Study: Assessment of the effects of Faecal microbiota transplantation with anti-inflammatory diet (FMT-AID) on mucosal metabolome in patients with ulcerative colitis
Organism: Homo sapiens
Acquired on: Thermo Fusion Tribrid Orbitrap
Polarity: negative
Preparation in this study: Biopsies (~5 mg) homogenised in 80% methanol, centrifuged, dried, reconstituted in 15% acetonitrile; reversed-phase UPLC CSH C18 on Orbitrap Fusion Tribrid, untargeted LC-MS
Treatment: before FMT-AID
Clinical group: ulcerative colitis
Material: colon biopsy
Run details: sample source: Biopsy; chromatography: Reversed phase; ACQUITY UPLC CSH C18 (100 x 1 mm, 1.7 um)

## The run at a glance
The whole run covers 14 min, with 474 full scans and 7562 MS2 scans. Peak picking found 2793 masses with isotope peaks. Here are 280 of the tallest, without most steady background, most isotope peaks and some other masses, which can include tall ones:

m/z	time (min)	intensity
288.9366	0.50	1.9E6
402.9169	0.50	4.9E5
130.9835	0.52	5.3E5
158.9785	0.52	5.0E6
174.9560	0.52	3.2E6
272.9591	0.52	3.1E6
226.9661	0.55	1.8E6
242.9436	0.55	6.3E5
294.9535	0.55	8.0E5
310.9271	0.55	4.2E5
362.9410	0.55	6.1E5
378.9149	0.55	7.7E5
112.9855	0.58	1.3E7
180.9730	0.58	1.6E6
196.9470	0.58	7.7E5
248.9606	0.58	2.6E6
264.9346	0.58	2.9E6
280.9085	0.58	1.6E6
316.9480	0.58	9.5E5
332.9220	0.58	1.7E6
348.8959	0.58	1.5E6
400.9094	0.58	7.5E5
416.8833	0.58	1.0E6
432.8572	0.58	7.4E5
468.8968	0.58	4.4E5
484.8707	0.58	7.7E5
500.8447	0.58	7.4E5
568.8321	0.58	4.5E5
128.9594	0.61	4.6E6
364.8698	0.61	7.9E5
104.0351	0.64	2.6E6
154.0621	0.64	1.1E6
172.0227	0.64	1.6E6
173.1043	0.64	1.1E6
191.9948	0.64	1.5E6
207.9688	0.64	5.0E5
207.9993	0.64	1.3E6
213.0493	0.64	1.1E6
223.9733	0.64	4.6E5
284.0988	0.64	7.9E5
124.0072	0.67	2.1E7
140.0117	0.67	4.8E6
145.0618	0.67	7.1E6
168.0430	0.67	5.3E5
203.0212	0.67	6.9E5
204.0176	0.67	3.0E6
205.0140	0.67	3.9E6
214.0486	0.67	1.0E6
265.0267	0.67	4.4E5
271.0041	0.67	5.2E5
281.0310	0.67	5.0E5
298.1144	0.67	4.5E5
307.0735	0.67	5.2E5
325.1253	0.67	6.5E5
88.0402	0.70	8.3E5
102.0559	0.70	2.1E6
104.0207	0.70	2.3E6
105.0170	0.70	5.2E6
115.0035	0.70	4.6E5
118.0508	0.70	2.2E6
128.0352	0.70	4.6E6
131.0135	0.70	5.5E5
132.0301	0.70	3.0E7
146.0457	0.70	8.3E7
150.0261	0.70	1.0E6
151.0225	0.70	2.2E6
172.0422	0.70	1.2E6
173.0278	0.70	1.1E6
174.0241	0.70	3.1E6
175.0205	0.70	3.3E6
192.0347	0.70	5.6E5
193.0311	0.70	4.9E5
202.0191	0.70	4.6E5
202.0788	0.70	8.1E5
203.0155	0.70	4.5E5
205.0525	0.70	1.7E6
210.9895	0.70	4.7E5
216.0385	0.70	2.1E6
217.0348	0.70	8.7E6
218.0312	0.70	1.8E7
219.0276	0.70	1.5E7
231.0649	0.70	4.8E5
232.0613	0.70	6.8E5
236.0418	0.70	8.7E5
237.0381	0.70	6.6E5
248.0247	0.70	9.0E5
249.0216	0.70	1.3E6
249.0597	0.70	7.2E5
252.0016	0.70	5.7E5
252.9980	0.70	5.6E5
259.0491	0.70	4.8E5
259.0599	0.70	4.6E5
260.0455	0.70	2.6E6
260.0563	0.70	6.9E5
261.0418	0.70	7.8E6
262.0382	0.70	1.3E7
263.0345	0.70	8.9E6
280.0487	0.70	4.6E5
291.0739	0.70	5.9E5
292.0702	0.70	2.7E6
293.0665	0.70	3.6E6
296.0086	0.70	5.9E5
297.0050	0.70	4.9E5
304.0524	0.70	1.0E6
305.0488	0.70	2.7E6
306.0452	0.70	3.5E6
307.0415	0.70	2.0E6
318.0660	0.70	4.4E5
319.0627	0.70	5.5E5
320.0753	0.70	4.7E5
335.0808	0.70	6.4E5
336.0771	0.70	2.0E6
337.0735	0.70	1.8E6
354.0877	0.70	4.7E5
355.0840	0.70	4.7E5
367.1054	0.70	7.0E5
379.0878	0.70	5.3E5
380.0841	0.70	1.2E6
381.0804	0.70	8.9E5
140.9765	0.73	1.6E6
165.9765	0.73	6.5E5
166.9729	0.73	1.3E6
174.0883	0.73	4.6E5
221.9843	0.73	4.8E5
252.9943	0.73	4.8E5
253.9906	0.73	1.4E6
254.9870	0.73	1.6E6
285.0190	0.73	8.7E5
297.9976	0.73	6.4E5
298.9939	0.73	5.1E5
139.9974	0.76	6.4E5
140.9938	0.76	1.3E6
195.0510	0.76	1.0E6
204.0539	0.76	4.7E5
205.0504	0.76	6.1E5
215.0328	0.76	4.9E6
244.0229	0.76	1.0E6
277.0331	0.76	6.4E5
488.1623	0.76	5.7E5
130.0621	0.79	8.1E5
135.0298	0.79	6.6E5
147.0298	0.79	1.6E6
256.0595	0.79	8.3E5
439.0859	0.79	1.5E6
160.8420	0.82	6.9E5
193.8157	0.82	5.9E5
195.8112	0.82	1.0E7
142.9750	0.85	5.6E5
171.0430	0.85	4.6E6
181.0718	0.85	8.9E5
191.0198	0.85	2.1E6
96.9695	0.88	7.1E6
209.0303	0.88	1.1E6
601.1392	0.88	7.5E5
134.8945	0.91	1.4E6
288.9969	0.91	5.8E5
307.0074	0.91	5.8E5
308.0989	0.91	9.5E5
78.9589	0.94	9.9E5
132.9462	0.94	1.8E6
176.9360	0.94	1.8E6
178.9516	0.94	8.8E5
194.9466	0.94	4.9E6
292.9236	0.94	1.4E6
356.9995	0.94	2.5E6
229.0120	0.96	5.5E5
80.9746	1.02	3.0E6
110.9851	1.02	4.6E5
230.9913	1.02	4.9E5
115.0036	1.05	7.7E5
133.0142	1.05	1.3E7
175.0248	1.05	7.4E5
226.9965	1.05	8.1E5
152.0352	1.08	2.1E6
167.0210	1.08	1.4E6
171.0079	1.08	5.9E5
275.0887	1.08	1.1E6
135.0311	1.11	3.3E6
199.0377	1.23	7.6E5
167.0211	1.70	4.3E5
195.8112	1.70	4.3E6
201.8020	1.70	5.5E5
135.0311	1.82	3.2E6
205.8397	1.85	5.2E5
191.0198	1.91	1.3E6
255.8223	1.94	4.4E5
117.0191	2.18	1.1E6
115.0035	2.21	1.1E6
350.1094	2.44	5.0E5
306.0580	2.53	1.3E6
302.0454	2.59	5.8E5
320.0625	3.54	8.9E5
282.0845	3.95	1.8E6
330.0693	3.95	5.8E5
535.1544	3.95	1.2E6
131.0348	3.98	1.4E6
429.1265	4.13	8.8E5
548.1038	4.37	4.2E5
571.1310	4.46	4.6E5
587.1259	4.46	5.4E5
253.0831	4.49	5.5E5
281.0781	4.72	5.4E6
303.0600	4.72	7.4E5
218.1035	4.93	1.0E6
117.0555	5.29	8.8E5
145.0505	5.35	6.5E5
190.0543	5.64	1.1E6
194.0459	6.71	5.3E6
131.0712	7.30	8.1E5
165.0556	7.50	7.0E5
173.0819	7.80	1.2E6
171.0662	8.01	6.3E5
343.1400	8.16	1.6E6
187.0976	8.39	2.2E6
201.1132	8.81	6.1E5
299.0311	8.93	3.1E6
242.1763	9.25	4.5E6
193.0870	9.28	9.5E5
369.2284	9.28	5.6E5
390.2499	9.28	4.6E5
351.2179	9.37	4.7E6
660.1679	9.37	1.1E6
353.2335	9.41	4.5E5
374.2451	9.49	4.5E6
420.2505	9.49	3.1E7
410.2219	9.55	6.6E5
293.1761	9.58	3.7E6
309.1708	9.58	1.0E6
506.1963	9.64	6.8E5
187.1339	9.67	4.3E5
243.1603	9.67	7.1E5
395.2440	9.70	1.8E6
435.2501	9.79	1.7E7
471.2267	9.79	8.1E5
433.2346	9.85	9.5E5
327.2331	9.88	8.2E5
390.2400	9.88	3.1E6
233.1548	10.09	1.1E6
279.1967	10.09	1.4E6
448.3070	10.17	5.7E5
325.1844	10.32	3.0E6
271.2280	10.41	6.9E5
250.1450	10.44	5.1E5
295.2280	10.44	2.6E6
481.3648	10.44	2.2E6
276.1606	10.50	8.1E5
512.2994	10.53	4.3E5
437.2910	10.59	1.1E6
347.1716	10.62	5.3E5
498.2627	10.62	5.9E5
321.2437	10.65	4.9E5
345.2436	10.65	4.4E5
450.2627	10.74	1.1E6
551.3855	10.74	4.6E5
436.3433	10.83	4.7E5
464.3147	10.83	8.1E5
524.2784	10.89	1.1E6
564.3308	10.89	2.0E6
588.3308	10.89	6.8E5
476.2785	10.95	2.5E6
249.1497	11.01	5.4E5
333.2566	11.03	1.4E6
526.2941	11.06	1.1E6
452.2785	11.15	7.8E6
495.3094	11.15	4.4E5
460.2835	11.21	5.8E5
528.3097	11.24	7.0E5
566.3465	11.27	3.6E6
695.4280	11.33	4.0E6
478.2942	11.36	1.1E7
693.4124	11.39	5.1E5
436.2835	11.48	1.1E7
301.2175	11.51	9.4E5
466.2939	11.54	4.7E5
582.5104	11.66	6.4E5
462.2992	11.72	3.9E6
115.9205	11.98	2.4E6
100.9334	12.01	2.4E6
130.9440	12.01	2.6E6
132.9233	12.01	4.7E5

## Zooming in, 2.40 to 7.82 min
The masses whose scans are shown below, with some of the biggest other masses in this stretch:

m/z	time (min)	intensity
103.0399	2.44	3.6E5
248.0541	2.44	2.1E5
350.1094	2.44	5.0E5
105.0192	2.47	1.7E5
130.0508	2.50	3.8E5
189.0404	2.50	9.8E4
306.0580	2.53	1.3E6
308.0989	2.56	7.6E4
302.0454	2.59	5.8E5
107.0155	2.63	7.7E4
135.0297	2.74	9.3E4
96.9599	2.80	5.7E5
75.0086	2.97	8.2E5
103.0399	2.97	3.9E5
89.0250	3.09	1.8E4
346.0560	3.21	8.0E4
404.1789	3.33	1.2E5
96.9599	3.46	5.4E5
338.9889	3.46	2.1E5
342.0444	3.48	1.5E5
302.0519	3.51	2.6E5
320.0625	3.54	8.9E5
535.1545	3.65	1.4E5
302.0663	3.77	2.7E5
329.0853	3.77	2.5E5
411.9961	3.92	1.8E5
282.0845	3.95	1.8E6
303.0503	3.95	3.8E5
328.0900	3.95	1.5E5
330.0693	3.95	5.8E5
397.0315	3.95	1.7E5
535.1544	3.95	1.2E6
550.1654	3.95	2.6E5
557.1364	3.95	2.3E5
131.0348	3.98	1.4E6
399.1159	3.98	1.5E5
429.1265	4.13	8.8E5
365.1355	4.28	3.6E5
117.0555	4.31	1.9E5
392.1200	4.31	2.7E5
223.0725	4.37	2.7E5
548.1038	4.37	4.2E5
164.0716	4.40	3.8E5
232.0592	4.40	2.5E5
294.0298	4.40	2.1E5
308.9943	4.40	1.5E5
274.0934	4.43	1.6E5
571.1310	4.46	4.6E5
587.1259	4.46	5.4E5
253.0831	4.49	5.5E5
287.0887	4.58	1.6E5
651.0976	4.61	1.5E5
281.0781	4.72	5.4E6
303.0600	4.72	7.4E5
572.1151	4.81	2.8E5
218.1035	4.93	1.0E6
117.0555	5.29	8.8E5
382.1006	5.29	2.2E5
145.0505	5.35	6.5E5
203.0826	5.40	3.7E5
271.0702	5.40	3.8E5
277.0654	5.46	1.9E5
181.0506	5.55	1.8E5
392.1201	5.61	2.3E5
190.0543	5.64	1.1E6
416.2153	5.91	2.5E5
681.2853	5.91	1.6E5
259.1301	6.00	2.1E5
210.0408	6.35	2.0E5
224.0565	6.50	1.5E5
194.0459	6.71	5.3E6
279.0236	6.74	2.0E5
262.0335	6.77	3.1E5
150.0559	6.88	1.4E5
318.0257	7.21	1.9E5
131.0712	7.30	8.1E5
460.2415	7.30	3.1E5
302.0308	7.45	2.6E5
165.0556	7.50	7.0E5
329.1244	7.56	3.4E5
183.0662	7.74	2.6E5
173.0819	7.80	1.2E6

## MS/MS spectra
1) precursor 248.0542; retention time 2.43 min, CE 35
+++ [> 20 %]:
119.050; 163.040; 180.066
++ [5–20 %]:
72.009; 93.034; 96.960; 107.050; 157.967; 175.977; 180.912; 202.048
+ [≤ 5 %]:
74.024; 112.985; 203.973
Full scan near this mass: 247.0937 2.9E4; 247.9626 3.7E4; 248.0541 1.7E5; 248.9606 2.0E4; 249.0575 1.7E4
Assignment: The ion is C10H11NNaO5-. This ion alone may not settle the call. Confidence 0.98.

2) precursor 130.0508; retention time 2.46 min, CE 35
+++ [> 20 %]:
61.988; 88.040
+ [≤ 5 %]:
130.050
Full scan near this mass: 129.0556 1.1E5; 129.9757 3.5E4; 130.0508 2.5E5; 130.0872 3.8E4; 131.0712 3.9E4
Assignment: The ion is C5H8NO3-. Confidence 1.00. Likely class: Carboxylic acids and derivatives.

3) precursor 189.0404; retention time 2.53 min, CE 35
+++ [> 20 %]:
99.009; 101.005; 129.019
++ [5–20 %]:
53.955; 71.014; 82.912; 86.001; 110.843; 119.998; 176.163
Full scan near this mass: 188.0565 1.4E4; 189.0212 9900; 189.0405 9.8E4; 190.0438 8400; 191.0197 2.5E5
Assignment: Assigned product ions: 129.019 C5H5O4-, 99.009 C4H3O3-, 71.014 C3H3O2-. The ion is C7H9O6-. Confidence 0.98.

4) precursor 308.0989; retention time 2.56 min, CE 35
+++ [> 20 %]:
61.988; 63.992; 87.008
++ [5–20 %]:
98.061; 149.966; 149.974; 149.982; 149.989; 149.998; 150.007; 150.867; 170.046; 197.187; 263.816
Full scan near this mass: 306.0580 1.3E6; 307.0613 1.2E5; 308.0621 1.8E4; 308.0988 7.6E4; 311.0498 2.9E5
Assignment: Assigned ions: 170.046 C7H8NO4-, 98.061 C5H8NO-, 87.008 C3H3O3-. The ion is C11H18NO9-. Confidence 1.00. Likely class: Organooxygen compounds.

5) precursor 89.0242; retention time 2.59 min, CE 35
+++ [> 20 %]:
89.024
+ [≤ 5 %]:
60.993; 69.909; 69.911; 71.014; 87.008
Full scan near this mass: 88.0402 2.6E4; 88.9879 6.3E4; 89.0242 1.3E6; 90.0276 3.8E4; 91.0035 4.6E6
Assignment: Fragments: 71.014 C3H3O2-, 60.993 CHO3-. The ion is C3H5O3-. Confidence 0.97.

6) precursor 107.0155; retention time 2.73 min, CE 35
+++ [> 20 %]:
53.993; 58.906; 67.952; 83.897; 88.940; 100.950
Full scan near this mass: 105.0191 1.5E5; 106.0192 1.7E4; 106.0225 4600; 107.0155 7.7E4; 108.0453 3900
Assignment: Reads as inorganic or metal-containing ion. Confidence 0.65.

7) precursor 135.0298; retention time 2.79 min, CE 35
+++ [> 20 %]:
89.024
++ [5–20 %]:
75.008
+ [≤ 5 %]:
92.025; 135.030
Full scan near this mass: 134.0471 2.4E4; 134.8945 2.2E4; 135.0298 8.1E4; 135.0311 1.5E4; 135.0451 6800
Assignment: Peaks explained: 89.024 C3H5O3-, 75.008 C2H3O3-. The ion is C4H7O5-. Confidence 1.00.

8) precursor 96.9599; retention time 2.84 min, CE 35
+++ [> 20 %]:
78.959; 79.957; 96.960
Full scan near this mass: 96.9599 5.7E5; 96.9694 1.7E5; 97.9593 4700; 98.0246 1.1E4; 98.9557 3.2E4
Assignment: The ion is HO4S-. Possibly formed in the source. Confidence 0.90.

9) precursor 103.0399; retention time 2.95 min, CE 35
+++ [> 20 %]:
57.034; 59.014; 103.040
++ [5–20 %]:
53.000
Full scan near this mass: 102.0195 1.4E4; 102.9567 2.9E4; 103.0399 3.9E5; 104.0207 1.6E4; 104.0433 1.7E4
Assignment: Peaks explained: 59.014 C2H3O2-, 57.034 C3H5O-. The ion is C4H7O3-. Confidence 0.99.

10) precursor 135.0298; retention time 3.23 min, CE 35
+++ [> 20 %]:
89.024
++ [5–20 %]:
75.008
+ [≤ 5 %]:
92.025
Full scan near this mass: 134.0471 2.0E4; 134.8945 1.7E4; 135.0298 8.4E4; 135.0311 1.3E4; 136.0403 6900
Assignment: Assigned product ions: 89.024 C3H5O3-, 75.008 C2H3O3-. The ion is C4H7O5-. Possibly formed in the source. Confidence 1.00.

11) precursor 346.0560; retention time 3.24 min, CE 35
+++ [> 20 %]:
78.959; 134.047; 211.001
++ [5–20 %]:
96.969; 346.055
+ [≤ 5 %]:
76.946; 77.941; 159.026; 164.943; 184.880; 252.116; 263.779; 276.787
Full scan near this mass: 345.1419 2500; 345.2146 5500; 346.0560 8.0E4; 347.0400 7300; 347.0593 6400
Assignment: Peaks explained: 211.001 C5H8O7P-, 134.047 C5H4N5-, 96.969 H2O4P-, 78.959 O3P-. The ion is C10H13N5O7P-. Confidence 1.00. Likely class: Purine nucleotides.

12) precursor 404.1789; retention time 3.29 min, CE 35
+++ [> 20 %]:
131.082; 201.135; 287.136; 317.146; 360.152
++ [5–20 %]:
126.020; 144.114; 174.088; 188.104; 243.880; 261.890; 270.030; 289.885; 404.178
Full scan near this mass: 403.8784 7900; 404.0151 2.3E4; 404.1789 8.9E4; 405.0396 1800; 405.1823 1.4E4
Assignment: Assigned product ions: 287.136 C11H19N4O5-, 201.135 C8H17N4O2-, 131.082 C5H11N2O2-. C15H26N5O8-; most likely C15H27N5O8 as [M-H]-. No structure assigned. Confidence 0.97. Likely class: Polypeptides.
Possible structures for C15H27N5O8 [M-H]- (probability):
CC(=O)NC(CO)C(=O)NC(C(=O)NC(CCCNC(N)=O)C(=O)O)C(C)O (in silico), p=16%
CC(O)C(NC=O)C(=O)NC(C(=O)NC(CCCNC(N)=O)C(=O)O)C(C)O (in silico), p=3%
CC(=O)NC(C(=O)NC(CO)C(=O)NC(CCCNC(N)=O)C(=O)O)C(C)O (in silico), p=3%
something else, p=78%

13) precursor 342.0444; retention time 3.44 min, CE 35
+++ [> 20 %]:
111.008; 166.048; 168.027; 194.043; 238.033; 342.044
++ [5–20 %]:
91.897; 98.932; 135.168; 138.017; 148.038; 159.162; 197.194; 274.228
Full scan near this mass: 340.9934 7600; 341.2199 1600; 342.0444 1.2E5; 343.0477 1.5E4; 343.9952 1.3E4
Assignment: C11H13NNaO10-; most likely C11H15NO10 as [M+Na-2H]-. No structure assigned. Confidence 0.93. Likely class: Carboxylic acids and derivatives. This ion alone may not settle the call.

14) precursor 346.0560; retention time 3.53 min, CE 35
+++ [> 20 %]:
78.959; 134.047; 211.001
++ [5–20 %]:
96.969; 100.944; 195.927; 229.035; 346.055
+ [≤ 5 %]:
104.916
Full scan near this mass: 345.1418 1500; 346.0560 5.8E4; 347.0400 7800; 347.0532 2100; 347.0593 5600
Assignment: Fragments: 211.001 C5H8O7P-, 78.959 O3P-. The ion is C10H13N5O7P-. Confidence 1.00. Likely class: Purine nucleotides.

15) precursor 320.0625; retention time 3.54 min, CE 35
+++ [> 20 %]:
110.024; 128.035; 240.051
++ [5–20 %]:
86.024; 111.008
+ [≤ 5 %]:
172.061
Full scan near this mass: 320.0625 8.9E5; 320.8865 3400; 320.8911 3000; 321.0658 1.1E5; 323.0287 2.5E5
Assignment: Elutes with scan 13, and the two masses fit one molecule, C11H15NO10, as [M+Na-2H]- there and [M-H]- here. So this ion is probably C11H14NO10-.
Possible structures for C11H15NO10 [M-H]- (probability):
O=C(O)CCC(NC(=O)CC(O)(CC(=O)O)C(=O)O)C(=O)O, p=47%
O=C(O)CCC(NC(=O)C(O)(CC(=O)O)CC(=O)O)C(=O)O, p=30%
something else, p=23%

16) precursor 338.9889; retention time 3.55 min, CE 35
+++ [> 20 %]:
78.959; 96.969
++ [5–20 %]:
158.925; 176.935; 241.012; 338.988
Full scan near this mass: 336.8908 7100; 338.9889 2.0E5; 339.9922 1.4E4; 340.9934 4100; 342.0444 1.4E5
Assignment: Assigned product ions: 241.012 C6H10O8P-, 96.969 H2O4P-, 78.959 O3P-. C6H13O12P2-; most likely C6H14O12P2 as [M-H]-. No structure assigned. Confidence 0.99. Likely class: Organooxygen compounds.

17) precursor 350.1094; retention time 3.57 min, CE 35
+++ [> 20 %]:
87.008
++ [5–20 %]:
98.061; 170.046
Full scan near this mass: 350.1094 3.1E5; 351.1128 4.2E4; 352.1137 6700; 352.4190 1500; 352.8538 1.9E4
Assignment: C13H20NO10-; most likely C13H21NO10 as [M-H]-. No structure assigned. Confidence 0.97. Likely class: Organooxygen compounds.
Possible structures for C13H21NO10 [M-H]- (probability):
N-Acetyl-9-O-acetylneuraminic acid, CC(=O)NC1C(O)CC(O)(C(=O)O)OC1C(O)C(O)COC(C)=O, p=47%
7-O-Acetyl-N-acetylneuraminic acid, CC(=O)NC1C(O)CC(O)(C(=O)O)OC1C(OC(C)=O)C(O)CO, p=10%
CC(=O)NC(C(O)CC(=O)C(=O)O)C(O)C(O)C(O)COC(C)=O, p=5%
CC(=O)NC1C(O)CC(O)(C(=O)O)OC1C(O)C(CO)OC(C)=O, p=4%
CC(=O)NC1C(OC(C)=O)CC(O)(C(=O)O)OC1C(O)C(O)CO, p=3%
something else, p=31%

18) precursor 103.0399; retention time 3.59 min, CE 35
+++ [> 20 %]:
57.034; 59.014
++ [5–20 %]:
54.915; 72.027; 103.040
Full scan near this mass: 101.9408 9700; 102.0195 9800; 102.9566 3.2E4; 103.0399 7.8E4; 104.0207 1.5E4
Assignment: Fragments: 59.014 C2H3O2-, 57.034 C3H5O-. The ion is C4H7O3-. Confidence 0.99.

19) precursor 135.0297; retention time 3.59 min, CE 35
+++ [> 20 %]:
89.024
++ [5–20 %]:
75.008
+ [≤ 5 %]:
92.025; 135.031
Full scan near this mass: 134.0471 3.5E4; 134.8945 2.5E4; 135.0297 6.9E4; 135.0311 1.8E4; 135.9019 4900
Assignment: Fragment formulas: 89.024 C3H5O3-, 75.008 C2H3O3-. The ion is C4H7O5-. Possibly formed in the source. Confidence 1.00.

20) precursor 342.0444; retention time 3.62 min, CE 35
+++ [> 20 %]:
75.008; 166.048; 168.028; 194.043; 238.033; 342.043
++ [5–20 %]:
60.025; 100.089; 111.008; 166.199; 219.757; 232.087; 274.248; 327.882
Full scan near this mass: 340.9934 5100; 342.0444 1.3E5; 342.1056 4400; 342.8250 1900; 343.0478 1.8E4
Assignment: C11H13NNaO10-; most likely C11H15NO10 as [M+Na-2H]-. No structure assigned. Confidence 0.93. Likely class: Carboxylic acids and derivatives. This ion alone may not settle the call.

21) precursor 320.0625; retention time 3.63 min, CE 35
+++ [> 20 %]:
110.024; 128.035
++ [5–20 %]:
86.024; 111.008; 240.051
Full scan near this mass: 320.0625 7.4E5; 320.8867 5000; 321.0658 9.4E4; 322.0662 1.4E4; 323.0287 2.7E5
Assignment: Comes out with scan 13, and the two masses fit one molecule, C11H15NO10, as [M+Na-2H]- there and [M-H]- here. The ion is then C11H14NO10-.
Possible structures for C11H15NO10 [M-H]- (probability):
O=C(O)CCC(NC(=O)CC(O)(CC(=O)O)C(=O)O)C(=O)O, p=47%
O=C(O)CCC(NC(=O)C(O)(CC(=O)O)CC(=O)O)C(=O)O, p=30%
something else, p=23%

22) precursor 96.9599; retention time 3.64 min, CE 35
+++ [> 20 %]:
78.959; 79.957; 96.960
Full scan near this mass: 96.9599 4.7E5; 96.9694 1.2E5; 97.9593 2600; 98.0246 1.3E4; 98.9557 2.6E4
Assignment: The ion is HO4S-. Possibly formed in the source. Confidence 0.95.

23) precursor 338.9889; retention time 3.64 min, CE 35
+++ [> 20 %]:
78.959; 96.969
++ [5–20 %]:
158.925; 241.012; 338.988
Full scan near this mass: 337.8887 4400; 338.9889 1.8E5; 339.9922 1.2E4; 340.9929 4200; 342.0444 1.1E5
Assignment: Fragment formulas: 241.012 C6H10O8P-, 96.969 H2O4P-, 78.959 O3P-. C6H13O12P2-; most likely C6H14O12P2 as [M-H]-. No structure assigned. Confidence 0.99. Likely class: Organooxygen compounds.

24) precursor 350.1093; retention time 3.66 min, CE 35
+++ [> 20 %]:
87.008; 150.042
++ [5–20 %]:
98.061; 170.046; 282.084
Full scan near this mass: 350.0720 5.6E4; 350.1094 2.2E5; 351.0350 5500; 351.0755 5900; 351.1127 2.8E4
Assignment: Fragments: 170.046 C7H8NO4-, 98.061 C5H8NO-, 87.008 C3H3O3-. C13H20NO10-; most likely C13H21NO10 as [M-H]-. No structure assigned. Confidence 0.97. Likely class: Organooxygen compounds.
Possible structures for C13H21NO10 [M-H]- (probability):
N-Acetyl-9-O-acetylneuraminic acid, CC(=O)NC1C(O)CC(O)(C(=O)O)OC1C(O)C(O)COC(C)=O, p=47%
7-O-Acetyl-N-acetylneuraminic acid, CC(=O)NC1C(O)CC(O)(C(=O)O)OC1C(OC(C)=O)C(O)CO, p=10%
CC(=O)NC(C(O)CC(=O)C(=O)O)C(O)C(O)C(O)COC(C)=O, p=5%
CC(=O)NC1C(O)CC(O)(C(=O)O)OC1C(O)C(CO)OC(C)=O, p=4%
CC(=O)NC1C(OC(C)=O)CC(O)(C(=O)O)OC1C(O)C(O)CO, p=3%
something else, p=31%

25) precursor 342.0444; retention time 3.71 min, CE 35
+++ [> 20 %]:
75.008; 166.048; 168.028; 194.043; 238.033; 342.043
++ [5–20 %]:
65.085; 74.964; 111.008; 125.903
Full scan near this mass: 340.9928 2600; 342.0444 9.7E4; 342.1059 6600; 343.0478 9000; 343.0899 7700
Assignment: C11H13NNaO10-; most likely C11H15NO10 as [M+Na-2H]-. No structure assigned. Confidence 0.93. Likely class: Carboxylic acids and derivatives. This ion alone may not settle the call.

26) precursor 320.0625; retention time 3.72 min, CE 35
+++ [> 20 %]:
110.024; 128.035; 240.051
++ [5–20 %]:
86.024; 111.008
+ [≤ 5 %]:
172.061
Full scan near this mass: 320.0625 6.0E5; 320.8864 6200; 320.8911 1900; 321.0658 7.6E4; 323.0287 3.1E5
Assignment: This mass peaks at the same time as that of scan 13, and the two masses fit one molecule, C11H15NO10, as [M+Na-2H]- there and [M-H]- here. That would make the ion C11H14NO10-.
Possible structures for C11H15NO10 [M-H]- (probability):
O=C(O)CCC(NC(=O)CC(O)(CC(=O)O)C(=O)O)C(=O)O, p=47%
O=C(O)CCC(NC(=O)C(O)(CC(=O)O)CC(=O)O)C(=O)O, p=30%
something else, p=23%

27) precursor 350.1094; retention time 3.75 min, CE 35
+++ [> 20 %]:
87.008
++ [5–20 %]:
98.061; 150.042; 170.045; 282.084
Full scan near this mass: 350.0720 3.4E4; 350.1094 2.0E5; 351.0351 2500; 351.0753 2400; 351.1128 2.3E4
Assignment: Peaks explained: 98.061 C5H8NO-, 87.008 C3H3O3-. C13H20NO10-; most likely C13H21NO10 as [M-H]-. No structure assigned. Confidence 0.97. Likely class: Organooxygen compounds.
Possible structures for C13H21NO10 [M-H]- (probability):
N-Acetyl-9-O-acetylneuraminic acid, CC(=O)NC1C(O)CC(O)(C(=O)O)OC1C(O)C(O)COC(C)=O, p=47%
7-O-Acetyl-N-acetylneuraminic acid, CC(=O)NC1C(O)CC(O)(C(=O)O)OC1C(OC(C)=O)C(O)CO, p=10%
CC(=O)NC(C(O)CC(=O)C(=O)O)C(O)C(O)C(O)COC(C)=O, p=5%
CC(=O)NC1C(O)CC(O)(C(=O)O)OC1C(O)C(CO)OC(C)=O, p=4%
CC(=O)NC1C(OC(C)=O)CC(O)(C(=O)O)OC1C(O)C(O)CO, p=3%
something else, p=31%

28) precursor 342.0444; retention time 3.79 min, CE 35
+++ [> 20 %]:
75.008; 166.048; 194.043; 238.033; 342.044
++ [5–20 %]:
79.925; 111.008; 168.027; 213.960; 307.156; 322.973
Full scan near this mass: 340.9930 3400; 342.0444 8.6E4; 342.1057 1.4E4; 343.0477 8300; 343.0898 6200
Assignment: C11H13NNaO10-; most likely C11H15NO10 as [M+Na-2H]-. No structure assigned. Confidence 0.93. Likely class: Carboxylic acids and derivatives. This ion alone may not settle the call.

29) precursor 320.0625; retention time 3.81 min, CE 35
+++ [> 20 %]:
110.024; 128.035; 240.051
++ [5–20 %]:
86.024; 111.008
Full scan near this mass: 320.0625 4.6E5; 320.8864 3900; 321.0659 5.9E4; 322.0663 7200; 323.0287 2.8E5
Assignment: This mass peaks at the same time as that of scan 13, and together they fit one molecule, C11H15NO10, as [M+Na-2H]- there and [M-H]- here. That would make the ion C11H14NO10-.
Possible structures for C11H15NO10 [M-H]- (probability):
O=C(O)CCC(NC(=O)CC(O)(CC(=O)O)C(=O)O)C(=O)O, p=47%
O=C(O)CCC(NC(=O)C(O)(CC(=O)O)CC(=O)O)C(=O)O, p=30%
something else, p=23%

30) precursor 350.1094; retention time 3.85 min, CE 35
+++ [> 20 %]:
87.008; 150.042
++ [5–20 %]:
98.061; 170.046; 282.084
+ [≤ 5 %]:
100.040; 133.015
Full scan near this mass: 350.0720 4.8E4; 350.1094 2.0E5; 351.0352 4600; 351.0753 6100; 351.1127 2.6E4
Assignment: Assigned ions: 170.046 C7H8NO4-, 98.061 C5H8NO-, 87.008 C3H3O3-. C13H20NO10-; most likely C13H21NO10 as [M-H]-. No structure assigned. Confidence 0.97. Likely class: Organooxygen compounds.
Possible structures for C13H21NO10 [M-H]- (probability):
N-Acetyl-9-O-acetylneuraminic acid, CC(=O)NC1C(O)CC(O)(C(=O)O)OC1C(O)C(O)COC(C)=O, p=47%
7-O-Acetyl-N-acetylneuraminic acid, CC(=O)NC1C(O)CC(O)(C(=O)O)OC1C(OC(C)=O)C(O)CO, p=10%
CC(=O)NC(C(O)CC(=O)C(=O)O)C(O)C(O)C(O)COC(C)=O, p=5%
CC(=O)NC1C(O)CC(O)(C(=O)O)OC1C(O)C(CO)OC(C)=O, p=4%
CC(=O)NC1C(OC(C)=O)CC(O)(C(=O)O)OC1C(O)C(O)CO, p=3%
something else, p=31%

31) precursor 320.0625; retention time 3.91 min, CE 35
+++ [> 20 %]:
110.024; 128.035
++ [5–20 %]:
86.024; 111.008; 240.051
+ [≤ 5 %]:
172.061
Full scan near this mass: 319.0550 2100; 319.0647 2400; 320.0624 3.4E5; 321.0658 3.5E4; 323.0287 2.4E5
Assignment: This mass peaks at the same time as that of scan 13, and together they fit one molecule, C11H15NO10, as [M+Na-2H]- there and [M-H]- here. So this ion is probably C11H14NO10-.
Possible structures for C11H15NO10 [M-H]- (probability):
O=C(O)CCC(NC(=O)CC(O)(CC(=O)O)C(=O)O)C(=O)O, p=47%
O=C(O)CCC(NC(=O)C(O)(CC(=O)O)CC(=O)O)C(=O)O, p=30%
something else, p=23%

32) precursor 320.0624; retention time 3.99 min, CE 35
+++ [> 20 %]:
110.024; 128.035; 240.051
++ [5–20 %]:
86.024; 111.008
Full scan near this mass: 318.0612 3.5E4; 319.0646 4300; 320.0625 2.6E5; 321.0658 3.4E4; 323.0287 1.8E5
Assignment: This mass peaks at the same time as that of scan 13, and together they fit one molecule, C11H15NO10, as [M+Na-2H]- there and [M-H]- here. The ion is then C11H14NO10-.
Possible structures for C11H15NO10 [M-H]- (probability):
O=C(O)CCC(NC(=O)CC(O)(CC(=O)O)C(=O)O)C(=O)O, p=47%
O=C(O)CCC(NC(=O)C(O)(CC(=O)O)CC(=O)O)C(=O)O, p=30%
something else, p=23%

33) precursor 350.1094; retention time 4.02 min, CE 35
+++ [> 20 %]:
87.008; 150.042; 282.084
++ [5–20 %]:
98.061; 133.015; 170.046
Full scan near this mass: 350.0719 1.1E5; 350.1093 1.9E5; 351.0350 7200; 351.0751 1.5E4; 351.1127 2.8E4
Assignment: Fragments: 98.061 C5H8NO-, 87.008 C3H3O3-. C13H20NO10-; most likely C13H21NO10 as [M-H]-. No structure assigned. Confidence 0.96. Likely class: Organooxygen compounds.
Possible structures for C13H21NO10 [M-H]- (probability):
N-Acetyl-9-O-acetylneuraminic acid, CC(=O)NC1C(O)CC(O)(C(=O)O)OC1C(O)C(O)COC(C)=O, p=47%
7-O-Acetyl-N-acetylneuraminic acid, CC(=O)NC1C(O)CC(O)(C(=O)O)OC1C(OC(C)=O)C(O)CO, p=10%
CC(=O)NC(C(O)CC(=O)C(=O)O)C(O)C(O)C(O)COC(C)=O, p=5%
CC(=O)NC1C(O)CC(O)(C(=O)O)OC1C(O)C(CO)OC(C)=O, p=4%
CC(=O)NC1C(OC(C)=O)CC(O)(C(=O)O)OC1C(O)C(O)CO, p=3%
something else, p=31%

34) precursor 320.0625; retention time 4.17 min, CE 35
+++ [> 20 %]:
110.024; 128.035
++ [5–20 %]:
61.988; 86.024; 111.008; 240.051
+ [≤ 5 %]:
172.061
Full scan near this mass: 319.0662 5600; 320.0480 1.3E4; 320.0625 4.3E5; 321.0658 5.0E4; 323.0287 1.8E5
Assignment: This mass peaks at the same time as that of scan 13, and the two masses fit one molecule, C11H15NO10, as [M+Na-2H]- there and [M-H]- here. The ion is then C11H14NO10-.

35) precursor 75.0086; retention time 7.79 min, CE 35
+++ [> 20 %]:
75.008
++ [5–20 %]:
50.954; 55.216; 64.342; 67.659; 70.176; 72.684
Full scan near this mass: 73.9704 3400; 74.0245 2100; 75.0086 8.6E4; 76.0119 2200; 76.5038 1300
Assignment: The ion is C2H3O3-. A better scan would help confirm this.

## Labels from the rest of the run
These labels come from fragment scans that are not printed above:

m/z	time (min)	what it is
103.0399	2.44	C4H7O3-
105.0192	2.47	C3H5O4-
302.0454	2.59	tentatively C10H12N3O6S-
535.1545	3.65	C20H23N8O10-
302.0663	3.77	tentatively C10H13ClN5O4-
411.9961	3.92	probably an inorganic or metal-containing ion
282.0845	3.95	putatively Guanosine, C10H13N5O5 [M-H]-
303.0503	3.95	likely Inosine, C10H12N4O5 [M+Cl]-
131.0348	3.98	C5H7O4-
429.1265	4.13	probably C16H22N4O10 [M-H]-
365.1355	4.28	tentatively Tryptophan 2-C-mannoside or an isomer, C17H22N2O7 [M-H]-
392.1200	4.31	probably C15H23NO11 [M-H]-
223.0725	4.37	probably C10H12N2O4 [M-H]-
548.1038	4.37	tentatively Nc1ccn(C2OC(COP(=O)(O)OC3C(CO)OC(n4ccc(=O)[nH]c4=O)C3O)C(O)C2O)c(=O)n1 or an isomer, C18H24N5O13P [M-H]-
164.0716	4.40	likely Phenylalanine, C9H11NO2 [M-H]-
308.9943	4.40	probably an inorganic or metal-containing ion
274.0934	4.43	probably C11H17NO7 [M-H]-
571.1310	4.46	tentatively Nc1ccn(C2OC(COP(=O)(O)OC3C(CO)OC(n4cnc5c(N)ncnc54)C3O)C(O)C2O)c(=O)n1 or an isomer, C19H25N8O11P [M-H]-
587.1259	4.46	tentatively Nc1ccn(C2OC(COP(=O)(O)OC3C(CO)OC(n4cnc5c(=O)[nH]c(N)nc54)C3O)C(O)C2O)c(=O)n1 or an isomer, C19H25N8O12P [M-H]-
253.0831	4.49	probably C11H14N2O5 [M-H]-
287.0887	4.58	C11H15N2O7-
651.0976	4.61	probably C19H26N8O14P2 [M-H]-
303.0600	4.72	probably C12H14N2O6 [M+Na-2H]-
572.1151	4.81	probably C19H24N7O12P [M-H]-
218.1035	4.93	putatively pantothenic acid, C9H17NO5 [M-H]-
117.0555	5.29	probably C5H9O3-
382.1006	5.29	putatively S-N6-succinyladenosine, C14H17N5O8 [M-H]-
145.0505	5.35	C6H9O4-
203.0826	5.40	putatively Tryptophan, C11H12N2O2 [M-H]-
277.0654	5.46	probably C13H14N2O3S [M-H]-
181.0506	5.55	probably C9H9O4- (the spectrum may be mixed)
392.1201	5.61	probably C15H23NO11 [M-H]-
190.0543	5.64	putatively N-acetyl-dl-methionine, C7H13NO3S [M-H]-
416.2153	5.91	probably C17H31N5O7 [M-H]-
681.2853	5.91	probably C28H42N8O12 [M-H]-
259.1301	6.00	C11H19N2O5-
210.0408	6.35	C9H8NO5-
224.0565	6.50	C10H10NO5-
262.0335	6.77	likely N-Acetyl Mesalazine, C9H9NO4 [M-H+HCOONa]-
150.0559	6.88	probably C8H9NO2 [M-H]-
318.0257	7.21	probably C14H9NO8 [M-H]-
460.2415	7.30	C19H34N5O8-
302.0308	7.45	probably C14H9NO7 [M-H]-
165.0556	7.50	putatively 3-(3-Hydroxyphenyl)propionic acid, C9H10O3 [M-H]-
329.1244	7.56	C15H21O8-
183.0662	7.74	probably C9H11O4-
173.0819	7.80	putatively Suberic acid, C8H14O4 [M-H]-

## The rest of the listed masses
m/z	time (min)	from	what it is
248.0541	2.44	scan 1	probably C10H11NNaO5-
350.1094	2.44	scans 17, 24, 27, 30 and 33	probably C13H21NO10 [M-H]-
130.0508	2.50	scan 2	C5H8NO3-
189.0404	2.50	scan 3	C7H9O6-
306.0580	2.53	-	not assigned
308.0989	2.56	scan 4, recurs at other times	C11H18NO9- (perhaps background, or a peak's tail)
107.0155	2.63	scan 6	probably an inorganic or metal-containing ion
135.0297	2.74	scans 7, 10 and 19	C4H7O5-
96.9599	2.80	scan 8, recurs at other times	probably HO4S- (perhaps background, or a peak's tail)
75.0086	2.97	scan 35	probably C2H3O3-
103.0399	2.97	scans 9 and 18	C4H7O3-
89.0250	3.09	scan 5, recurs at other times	C3H5O3- (perhaps background, or a peak's tail)
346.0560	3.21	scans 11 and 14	C10H13N5O7P-
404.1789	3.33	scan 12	probably C15H27N5O8 [M-H]-
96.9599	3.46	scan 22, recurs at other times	probably HO4S- (perhaps background, or a peak's tail)
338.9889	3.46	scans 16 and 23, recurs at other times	probably C6H14O12P2 [M-H]- (perhaps background, or a peak's tail)
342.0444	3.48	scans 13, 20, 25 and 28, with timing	probably [M+Na-2H]- of the molecule that gives 320.0625 (C11H15NO10)
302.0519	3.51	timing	probably [M-H-H2O]- of the molecule that gives 320.0625 (C11H15NO10)
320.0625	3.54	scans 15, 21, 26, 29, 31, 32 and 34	probably C11H15NO10 [M-H]-
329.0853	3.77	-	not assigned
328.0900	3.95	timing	probably [M+HCOO]- of the molecule that gives 282.0845 (putatively Guanosine)
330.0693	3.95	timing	probably [M+NO3]- of the molecule that gives 303.0503 (likely Inosine)
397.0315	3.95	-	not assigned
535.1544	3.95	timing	probably [2M-H]- of the molecule that gives 303.0503 (likely Inosine)
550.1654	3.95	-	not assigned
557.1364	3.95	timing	probably [2M+Na-2H]- of the molecule that gives 303.0503 (likely Inosine)
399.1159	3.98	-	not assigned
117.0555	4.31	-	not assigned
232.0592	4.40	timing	probably [M-H+HCOONa]- of the molecule that gives 164.0716 (likely Phenylalanine)
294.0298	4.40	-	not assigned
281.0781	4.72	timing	probably [M-H]- of the molecule that gives 303.0600 (C12H14N2O6)
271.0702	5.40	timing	probably [M-H+HCOONa]- of the molecule that gives 203.0826 (putatively Tryptophan)
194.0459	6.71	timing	probably [M-H]- of the molecule that gives 262.0335 (likely N-Acetyl Mesalazine)
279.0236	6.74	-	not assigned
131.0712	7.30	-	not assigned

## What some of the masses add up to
- At 3.54 min, 3 masses probably come from one molecule, C11H15NO10: 320.0625 [M-H]-, 342.0444 [M+Na-2H]- and 302.0519 [M-H-H2O]-.
- At 3.95 min, 2 masses probably come from one molecule, putatively Guanosine (C10H13N5O5): 282.0845 [M-H]- and 328.0900 [M+HCOO]-.
- At 3.95 min, 4 masses probably come from one molecule, likely Inosine (C10H12N4O5): 303.0503 [M+Cl]-, 330.0693 [M+NO3]-, 535.1544 [2M-H]- and 557.1364 [2M+Na-2H]-.
- At 4.40 min, 2 masses probably come from one molecule, likely Phenylalanine (C9H11NO2): 164.0716 [M-H]- and 232.0592 [M-H+HCOONa]-.
- At 4.72 min, 2 masses probably come from one molecule, C12H14N2O6: 303.0600 [M+Na-2H]- and 281.0781 [M-H]-.
- At 5.40 min, 2 masses probably come from one molecule, putatively Tryptophan (C11H12N2O2): 203.0826 [M-H]- and 271.0702 [M-H+HCOONa]-.
- At 6.77 min, 2 masses probably come from one molecule, likely N-Acetyl Mesalazine (C9H9NO4): 262.0335 [M-H+HCOONa]- and 194.0459 [M-H]-.